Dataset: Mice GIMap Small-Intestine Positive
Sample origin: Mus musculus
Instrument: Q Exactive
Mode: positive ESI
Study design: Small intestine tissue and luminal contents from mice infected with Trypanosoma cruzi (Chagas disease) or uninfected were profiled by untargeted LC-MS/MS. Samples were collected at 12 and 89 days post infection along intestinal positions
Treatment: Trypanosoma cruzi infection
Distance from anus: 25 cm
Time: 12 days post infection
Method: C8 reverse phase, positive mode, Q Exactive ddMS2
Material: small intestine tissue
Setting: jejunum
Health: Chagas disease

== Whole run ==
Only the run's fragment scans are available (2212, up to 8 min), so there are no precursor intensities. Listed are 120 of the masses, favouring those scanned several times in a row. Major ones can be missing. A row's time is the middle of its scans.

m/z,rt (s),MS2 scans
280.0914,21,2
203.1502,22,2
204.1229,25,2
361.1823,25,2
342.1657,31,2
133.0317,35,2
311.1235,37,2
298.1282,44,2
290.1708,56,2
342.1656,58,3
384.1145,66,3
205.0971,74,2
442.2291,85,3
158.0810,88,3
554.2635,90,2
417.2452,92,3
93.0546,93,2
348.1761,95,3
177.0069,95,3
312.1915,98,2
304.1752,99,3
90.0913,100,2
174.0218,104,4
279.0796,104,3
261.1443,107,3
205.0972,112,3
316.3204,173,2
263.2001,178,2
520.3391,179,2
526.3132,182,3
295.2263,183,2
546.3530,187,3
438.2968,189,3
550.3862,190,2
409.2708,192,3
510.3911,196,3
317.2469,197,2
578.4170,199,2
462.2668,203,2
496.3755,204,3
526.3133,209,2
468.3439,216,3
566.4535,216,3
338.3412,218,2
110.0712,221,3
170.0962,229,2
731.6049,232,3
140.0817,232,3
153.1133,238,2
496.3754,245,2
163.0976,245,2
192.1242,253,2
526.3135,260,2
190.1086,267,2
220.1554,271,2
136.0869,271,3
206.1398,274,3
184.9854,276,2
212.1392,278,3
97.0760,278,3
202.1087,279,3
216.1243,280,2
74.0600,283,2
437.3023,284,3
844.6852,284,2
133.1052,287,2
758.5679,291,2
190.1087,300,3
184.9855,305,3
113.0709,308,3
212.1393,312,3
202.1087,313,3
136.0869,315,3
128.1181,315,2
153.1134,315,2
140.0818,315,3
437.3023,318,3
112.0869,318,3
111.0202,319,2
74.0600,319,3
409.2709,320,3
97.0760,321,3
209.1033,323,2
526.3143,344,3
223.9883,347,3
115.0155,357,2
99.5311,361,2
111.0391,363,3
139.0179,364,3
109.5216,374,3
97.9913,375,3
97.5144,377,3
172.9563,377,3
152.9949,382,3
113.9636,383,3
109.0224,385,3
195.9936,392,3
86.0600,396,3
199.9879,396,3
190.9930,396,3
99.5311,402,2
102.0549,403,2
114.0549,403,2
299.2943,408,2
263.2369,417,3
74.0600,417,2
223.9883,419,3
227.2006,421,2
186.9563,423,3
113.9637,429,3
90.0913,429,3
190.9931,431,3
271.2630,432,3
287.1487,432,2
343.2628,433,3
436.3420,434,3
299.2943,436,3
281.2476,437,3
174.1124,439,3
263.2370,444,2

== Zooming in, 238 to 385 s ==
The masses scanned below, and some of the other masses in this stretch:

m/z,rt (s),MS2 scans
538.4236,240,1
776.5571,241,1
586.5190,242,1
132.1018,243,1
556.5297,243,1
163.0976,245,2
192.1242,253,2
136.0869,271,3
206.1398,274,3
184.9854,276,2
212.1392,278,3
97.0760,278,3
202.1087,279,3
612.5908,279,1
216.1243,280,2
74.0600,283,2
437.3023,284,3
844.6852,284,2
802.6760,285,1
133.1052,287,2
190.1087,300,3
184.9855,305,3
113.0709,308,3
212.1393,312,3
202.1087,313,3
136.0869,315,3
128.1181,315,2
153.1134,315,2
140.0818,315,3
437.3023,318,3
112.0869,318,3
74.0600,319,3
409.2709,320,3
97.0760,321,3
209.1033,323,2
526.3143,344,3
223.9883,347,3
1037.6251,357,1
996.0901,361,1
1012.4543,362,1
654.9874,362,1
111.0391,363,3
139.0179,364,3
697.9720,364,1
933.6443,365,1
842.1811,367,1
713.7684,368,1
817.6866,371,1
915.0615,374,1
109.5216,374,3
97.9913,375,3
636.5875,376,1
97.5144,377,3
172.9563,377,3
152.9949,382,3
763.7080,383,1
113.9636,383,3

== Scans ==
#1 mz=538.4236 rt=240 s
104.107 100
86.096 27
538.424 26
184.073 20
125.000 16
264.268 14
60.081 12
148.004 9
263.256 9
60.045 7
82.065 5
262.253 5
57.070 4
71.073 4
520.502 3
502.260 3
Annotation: Ion C28H61NO6P+, likely [M+H]+ of C28H60NO6P; structure open. Estimated probability 0.85.
Peak assignments: 57.070: C4H9+ | 60.045: C2H6NO+ | 60.081: C3H10N+ | 82.065: C5H8N+ | 86.096: C5H12N+ | 104.107: C5H14NO+ | 125.000: C2H6O4P+ | 184.073: C5H15NO4P+ | 262.253: C18H32N+ | 264.268: C18H34N+ | 538.424: precursor

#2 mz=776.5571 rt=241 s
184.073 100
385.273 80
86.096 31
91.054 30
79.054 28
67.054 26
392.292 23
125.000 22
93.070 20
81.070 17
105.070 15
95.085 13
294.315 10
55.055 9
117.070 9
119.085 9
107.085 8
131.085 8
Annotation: Ion formula probably C45H79NO7P+. Estimated probability 0.85. Class: Glycerophospholipids.
Peak assignments: 55.055: C4H7+ | 67.054: C5H7+ | 79.054: C6H7+ | 81.070: C6H9+ | 86.096: C5H12N+ | 91.054: C7H7+ | 93.070: C7H9+ | 95.085: C7H11+ | 105.070: C8H9+ | 107.085: C8H11+ | 117.070: C9H9+ | 119.085: C9H11+ | 125.000: C2H6O4P+ | 131.085: C10H11+ | 184.073: C5H15NO4P+ | 294.315: C20H40N+ | 385.273: C25H37O3+ | 392.292: C20H43NO4P+

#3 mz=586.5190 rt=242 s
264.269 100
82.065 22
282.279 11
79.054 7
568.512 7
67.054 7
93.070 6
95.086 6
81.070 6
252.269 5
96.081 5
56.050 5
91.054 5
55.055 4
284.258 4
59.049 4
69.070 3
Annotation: A weak lead: Cer 38:5;O2, C38H67NO3, [M+H]+. Estimated probability 0.53.
Peak assignments: 55.055: C4H7+ | 56.050: C3H6N+ | 67.054: C5H7+ | 79.054: C6H7+ | 81.070: C6H9+ | 82.065: C5H8N+ | 91.054: C7H7+ | 93.070: C7H9+ | 95.086: C7H11+ | 96.081: C6H10N+ | 252.269: C17H34N+ | 264.269: C18H34N+ | 282.279: C18H36NO+ | 284.258: C17H34NO2+

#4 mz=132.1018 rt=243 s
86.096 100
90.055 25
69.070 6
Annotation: Tentatively Leucine, CC(C)CC(N)C(=O)O or a related isomer (C6H13NO2, [M+H]+). Estimated probability 0.55. Class: Carboxylic acids and derivatives.
Peak assignments: 69.070: C5H9+ | 86.096: C5H12N+ | 90.055: C3H8NO2+

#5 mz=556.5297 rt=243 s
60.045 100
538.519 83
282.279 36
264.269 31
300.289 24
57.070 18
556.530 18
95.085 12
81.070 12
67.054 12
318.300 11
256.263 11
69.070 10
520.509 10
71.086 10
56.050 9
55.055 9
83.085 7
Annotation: Likely the lipid Cer 34:0;O3 (C34H69NO4, [M+H]+). Estimated probability 0.70.
Peak assignments: 55.055: C4H7+ | 56.050: C3H6N+ | 57.070: C4H9+ | 60.045: C2H6NO+ | 67.054: C5H7+ | 69.070: C5H9+ | 71.086: C5H11+ | 81.070: C6H9+ | 83.085: C6H11+ | 95.085: C7H11+ | 256.263: C16H34NO+ | 264.269: C18H34N+ | 282.279: C18H36NO+ | 300.289: C18H38NO2+ | 318.300: C18H40NO3+ | 520.509: C34H66NO2+ | 538.519: C34H68NO3+ | 556.530: precursor

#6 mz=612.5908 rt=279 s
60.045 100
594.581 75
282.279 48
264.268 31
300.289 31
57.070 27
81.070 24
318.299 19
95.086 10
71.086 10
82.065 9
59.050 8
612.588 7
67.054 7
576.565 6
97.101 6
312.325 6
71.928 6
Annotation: A weak lead: Cer 38:0;O3, C38H77NO4, [M+H]+. Estimated probability 0.66.
Peak assignments: 57.070: C4H9+ | 59.050: C3H7O+ | 60.045: C2H6NO+ | 67.054: C5H7+ | 71.086: C5H11+ | 81.070: C6H9+ | 82.065: C5H8N+ | 95.086: C7H11+ | 97.101: C7H13+ | 264.268: C18H34N+ | 282.279: C18H36NO+ | 300.289: C18H38NO2+ | 312.325: C20H42NO+ | 318.299: C18H40NO3+ | 594.581: C38H76NO3+ | 612.588: precursor

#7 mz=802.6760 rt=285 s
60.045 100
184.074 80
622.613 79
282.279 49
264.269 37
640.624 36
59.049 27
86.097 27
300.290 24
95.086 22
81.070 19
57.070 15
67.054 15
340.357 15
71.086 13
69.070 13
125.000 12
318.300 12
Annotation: Neutral losses: C6H10O5 to 640.624, C6H12O6 to 622.613. Fragments with one fitting formula: 95.086 C7H11+, 86.097 C5H12N+, 81.070 C6H9+, 71.086 C5H11+, 69.070 C5H9+, 67.054 C5H7+, 60.045 C2H6NO+, 59.049 C3H7O+, 57.070 C4H9+. No formula scored well. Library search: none. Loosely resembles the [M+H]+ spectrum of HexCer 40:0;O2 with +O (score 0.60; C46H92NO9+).

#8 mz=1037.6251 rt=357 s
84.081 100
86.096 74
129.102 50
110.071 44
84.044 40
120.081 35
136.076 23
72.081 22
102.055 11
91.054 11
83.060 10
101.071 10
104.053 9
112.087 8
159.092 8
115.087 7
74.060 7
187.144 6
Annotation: Fragments with one fitting formula: 159.092 C10H11N2+, 136.076 C8H10NO+, 129.102 C6H13N2O+, 120.081 C8H10N+, 115.087 C5H11N2O+, 112.087 C5H10N3+, 110.071 C5H8N3+, 102.055 C4H8NO2+, 101.071 C4H9N2O+, 91.054 C7H7+, 86.096 C5H12N+, 84.081 C5H10N+, 84.044 C4H6NO+, 83.060 C4H7N2+, 74.060 C3H8NO+, 72.081 C4H10N+. No formula scored well. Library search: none.

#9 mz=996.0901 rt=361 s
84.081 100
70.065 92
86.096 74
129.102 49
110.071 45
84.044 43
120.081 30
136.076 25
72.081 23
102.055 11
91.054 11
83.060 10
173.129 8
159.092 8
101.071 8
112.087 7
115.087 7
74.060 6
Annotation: Fragments with one fitting formula: 173.129 C8H17N2O2+, 159.092 C10H11N2+, 136.076 C8H10NO+, 129.102 C6H13N2O+, 120.081 C8H10N+, 115.087 C5H11N2O+, 112.087 C5H10N3+, 110.071 C5H8N3+, 102.055 C4H8NO2+, 101.071 C4H9N2O+, 91.054 C7H7+, 86.096 C5H12N+, 84.081 C5H10N+, 84.044 C4H6NO+, 83.060 C4H7N2+, 74.060 C3H8NO+, 72.081 C4H10N+, 70.065 C4H8N+. No formula scored well. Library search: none.

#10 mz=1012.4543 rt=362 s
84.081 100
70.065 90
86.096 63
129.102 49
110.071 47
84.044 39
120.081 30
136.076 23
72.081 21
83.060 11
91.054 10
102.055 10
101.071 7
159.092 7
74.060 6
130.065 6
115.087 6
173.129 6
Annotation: Fragments with one fitting formula: 173.129 C8H17N2O2+, 159.092 C10H11N2+, 136.076 C8H10NO+, 130.065 C9H8N+, 129.102 C6H13N2O+, 120.081 C8H10N+, 115.087 C5H11N2O+, 110.071 C5H8N3+, 102.055 C4H8NO2+, 101.071 C4H9N2O+, 91.054 C7H7+, 86.096 C5H12N+, 84.081 C5H10N+, 84.044 C4H6NO+, 83.060 C4H7N2+, 74.060 C3H8NO+, 72.081 C4H10N+, 70.065 C4H8N+. No formula scored well. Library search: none.

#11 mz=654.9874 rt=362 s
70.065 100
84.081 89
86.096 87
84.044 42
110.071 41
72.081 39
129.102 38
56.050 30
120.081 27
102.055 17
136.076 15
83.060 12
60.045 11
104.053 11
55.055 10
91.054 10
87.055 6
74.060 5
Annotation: Fragments with one fitting formula: 136.076 C8H10NO+, 129.102 C6H13N2O+, 120.081 C8H10N+, 110.071 C5H8N3+, 102.055 C4H8NO2+, 91.054 C7H7+, 87.055 C3H7N2O+, 86.096 C5H12N+, 84.081 C5H10N+, 84.044 C4H6NO+, 83.060 C4H7N2+, 74.060 C3H8NO+, 72.081 C4H10N+, 70.065 C4H8N+, 60.045 C2H6NO+, 56.050 C3H6N+, 55.055 C4H7+. No formula scored well. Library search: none.

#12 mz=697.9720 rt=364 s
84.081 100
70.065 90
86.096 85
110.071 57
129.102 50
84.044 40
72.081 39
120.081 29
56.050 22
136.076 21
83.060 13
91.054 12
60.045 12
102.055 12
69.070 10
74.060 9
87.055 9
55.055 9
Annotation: Fragments with one fitting formula: 136.076 C8H10NO+, 129.102 C6H13N2O+, 120.081 C8H10N+, 110.071 C5H8N3+, 102.055 C4H8NO2+, 91.054 C7H7+, 87.055 C3H7N2O+, 86.096 C5H12N+, 84.081 C5H10N+, 84.044 C4H6NO+, 83.060 C4H7N2+, 74.060 C3H8NO+, 72.081 C4H10N+, 70.065 C4H8N+, 69.070 C5H9+, 60.045 C2H6NO+, 56.050 C3H6N+, 55.055 C4H7+. No formula scored well. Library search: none.

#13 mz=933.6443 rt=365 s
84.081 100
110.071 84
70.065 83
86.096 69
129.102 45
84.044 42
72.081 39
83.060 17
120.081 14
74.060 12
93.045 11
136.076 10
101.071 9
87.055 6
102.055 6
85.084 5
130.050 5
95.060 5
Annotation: Fragments with one fitting formula: 136.076 C8H10NO+, 129.102 C6H13N2O+, 120.081 C8H10N+, 110.071 C5H8N3+, 102.055 C4H8NO2+, 101.071 C4H9N2O+, 93.045 C5H5N2+, 87.055 C3H7N2O+, 86.096 C5H12N+, 84.081 C5H10N+, 84.044 C4H6NO+, 83.060 C4H7N2+, 74.060 C3H8NO+, 72.081 C4H10N+, 70.065 C4H8N+. No formula scored well. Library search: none.

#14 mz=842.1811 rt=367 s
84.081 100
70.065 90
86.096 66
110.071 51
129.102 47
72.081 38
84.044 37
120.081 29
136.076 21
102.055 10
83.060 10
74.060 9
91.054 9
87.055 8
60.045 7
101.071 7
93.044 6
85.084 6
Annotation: Fragments with one fitting formula: 136.076 C8H10NO+, 129.102 C6H13N2O+, 120.081 C8H10N+, 110.071 C5H8N3+, 102.055 C4H8NO2+, 101.071 C4H9N2O+, 93.044 C5H5N2+, 91.054 C7H7+, 87.055 C3H7N2O+, 86.096 C5H12N+, 84.081 C5H10N+, 84.044 C4H6NO+, 83.060 C4H7N2+, 74.060 C3H8NO+, 72.081 C4H10N+, 70.065 C4H8N+, 60.045 C2H6NO+. No formula scored well. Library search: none.

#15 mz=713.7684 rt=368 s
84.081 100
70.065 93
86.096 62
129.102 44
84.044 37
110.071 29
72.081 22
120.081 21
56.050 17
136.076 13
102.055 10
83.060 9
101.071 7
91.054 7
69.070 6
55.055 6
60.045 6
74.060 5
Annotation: Fragments with one fitting formula: 136.076 C8H10NO+, 129.102 C6H13N2O+, 120.081 C8H10N+, 110.071 C5H8N3+, 102.055 C4H8NO2+, 101.071 C4H9N2O+, 91.054 C7H7+, 86.096 C5H12N+, 84.081 C5H10N+, 84.044 C4H6NO+, 83.060 C4H7N2+, 74.060 C3H8NO+, 72.081 C4H10N+, 70.065 C4H8N+, 69.070 C5H9+, 60.045 C2H6NO+, 56.050 C3H6N+, 55.055 C4H7+. No formula scored well. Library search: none.

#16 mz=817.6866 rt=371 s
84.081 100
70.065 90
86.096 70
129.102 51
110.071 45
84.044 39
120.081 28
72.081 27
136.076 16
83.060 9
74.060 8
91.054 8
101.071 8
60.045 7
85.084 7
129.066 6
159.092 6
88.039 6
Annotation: Fragments with one fitting formula: 159.092 C10H11N2+, 136.076 C8H10NO+, 129.102 C6H13N2O+, 129.066 C5H9N2O2+, 120.081 C8H10N+, 110.071 C5H8N3+, 101.071 C4H9N2O+, 91.054 C7H7+, 88.039 C3H6NO2+, 86.096 C5H12N+, 84.081 C5H10N+, 84.044 C4H6NO+, 83.060 C4H7N2+, 74.060 C3H8NO+, 72.081 C4H10N+, 70.065 C4H8N+, 60.045 C2H6NO+. No formula scored well. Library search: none.

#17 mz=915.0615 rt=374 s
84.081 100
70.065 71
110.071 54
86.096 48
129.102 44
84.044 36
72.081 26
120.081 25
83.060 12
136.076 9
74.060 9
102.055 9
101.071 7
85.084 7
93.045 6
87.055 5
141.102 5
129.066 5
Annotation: Fragments with one fitting formula: 136.076 C8H10NO+, 129.102 C6H13N2O+, 120.081 C8H10N+, 110.071 C5H8N3+, 102.055 C4H8NO2+, 101.071 C4H9N2O+, 93.045 C5H5N2+, 86.096 C5H12N+, 84.081 C5H10N+, 84.044 C4H6NO+, 83.060 C4H7N2+, 74.060 C3H8NO+, 72.081 C4H10N+, 70.065 C4H8N+. No formula scored well. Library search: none.

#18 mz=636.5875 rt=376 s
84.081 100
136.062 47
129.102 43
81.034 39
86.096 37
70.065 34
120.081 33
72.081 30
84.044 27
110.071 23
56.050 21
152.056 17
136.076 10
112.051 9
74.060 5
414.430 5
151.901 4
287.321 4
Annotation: Fragments with one fitting formula: 136.076 C8H10NO+, 136.062 C5H6N5+, 129.102 C6H13N2O+, 120.081 C8H10N+, 112.051 C4H6N3O+, 110.071 C5H8N3+, 86.096 C5H12N+, 84.081 C5H10N+, 84.044 C4H6NO+, 81.034 C5H5O+, 72.081 C4H10N+, 70.065 C4H8N+, 56.050 C3H6N+. No formula scored well. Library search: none.

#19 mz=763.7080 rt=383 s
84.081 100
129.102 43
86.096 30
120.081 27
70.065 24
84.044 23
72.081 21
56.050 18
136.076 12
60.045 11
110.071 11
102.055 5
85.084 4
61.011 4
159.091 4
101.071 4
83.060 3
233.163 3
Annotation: Fragments with one fitting formula: 136.076 C8H10NO+, 129.102 C6H13N2O+, 120.081 C8H10N+, 110.071 C5H8N3+, 86.096 C5H12N+, 84.081 C5H10N+, 84.044 C4H6NO+, 72.081 C4H10N+, 70.065 C4H8N+, 60.045 C2H6NO+, 56.050 C3H6N+. No formula scored well. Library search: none.

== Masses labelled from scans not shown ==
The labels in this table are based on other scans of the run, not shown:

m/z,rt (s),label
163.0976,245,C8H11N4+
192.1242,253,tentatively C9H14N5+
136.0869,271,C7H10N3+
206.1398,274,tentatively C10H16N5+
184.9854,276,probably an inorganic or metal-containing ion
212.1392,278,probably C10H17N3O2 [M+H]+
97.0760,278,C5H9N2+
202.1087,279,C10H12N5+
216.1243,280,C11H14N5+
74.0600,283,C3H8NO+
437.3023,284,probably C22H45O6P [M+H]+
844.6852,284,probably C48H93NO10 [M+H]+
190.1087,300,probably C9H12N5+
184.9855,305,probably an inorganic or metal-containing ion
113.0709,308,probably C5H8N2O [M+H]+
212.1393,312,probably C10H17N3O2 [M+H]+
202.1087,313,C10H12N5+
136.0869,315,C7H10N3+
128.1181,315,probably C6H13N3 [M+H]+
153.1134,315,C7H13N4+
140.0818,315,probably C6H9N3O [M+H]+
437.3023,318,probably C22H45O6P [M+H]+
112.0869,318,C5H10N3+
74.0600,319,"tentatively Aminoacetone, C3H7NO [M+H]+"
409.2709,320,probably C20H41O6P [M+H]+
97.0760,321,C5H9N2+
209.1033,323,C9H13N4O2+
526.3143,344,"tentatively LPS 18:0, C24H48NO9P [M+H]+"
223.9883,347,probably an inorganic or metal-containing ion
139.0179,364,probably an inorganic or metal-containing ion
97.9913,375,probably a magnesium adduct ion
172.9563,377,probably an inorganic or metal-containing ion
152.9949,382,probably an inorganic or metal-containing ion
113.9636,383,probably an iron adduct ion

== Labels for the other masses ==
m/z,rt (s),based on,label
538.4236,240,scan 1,probably C28H60NO6P [M+H]+
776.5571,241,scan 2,tentatively C45H79NO7P+
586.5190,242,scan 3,"tentatively Cer 38:5;O2, C38H67NO3 [M+H]+"
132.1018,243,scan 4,"tentatively Leucine or an isomer, C6H13NO2 [M+H]+"
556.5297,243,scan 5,"likely Cer 34:0;O3, C34H69NO4 [M+H]+"
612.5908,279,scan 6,"tentatively Cer 38:0;O3, C38H77NO4 [M+H]+"
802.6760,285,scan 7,no label
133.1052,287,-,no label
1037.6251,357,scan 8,no label
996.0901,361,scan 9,no label
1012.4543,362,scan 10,no label
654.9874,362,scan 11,no label
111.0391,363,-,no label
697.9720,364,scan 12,no label
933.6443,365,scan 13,no label
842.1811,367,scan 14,no label
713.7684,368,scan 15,no label
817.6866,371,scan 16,no label
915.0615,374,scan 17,no label
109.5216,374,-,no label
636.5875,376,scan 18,no label
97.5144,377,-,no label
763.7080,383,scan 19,no label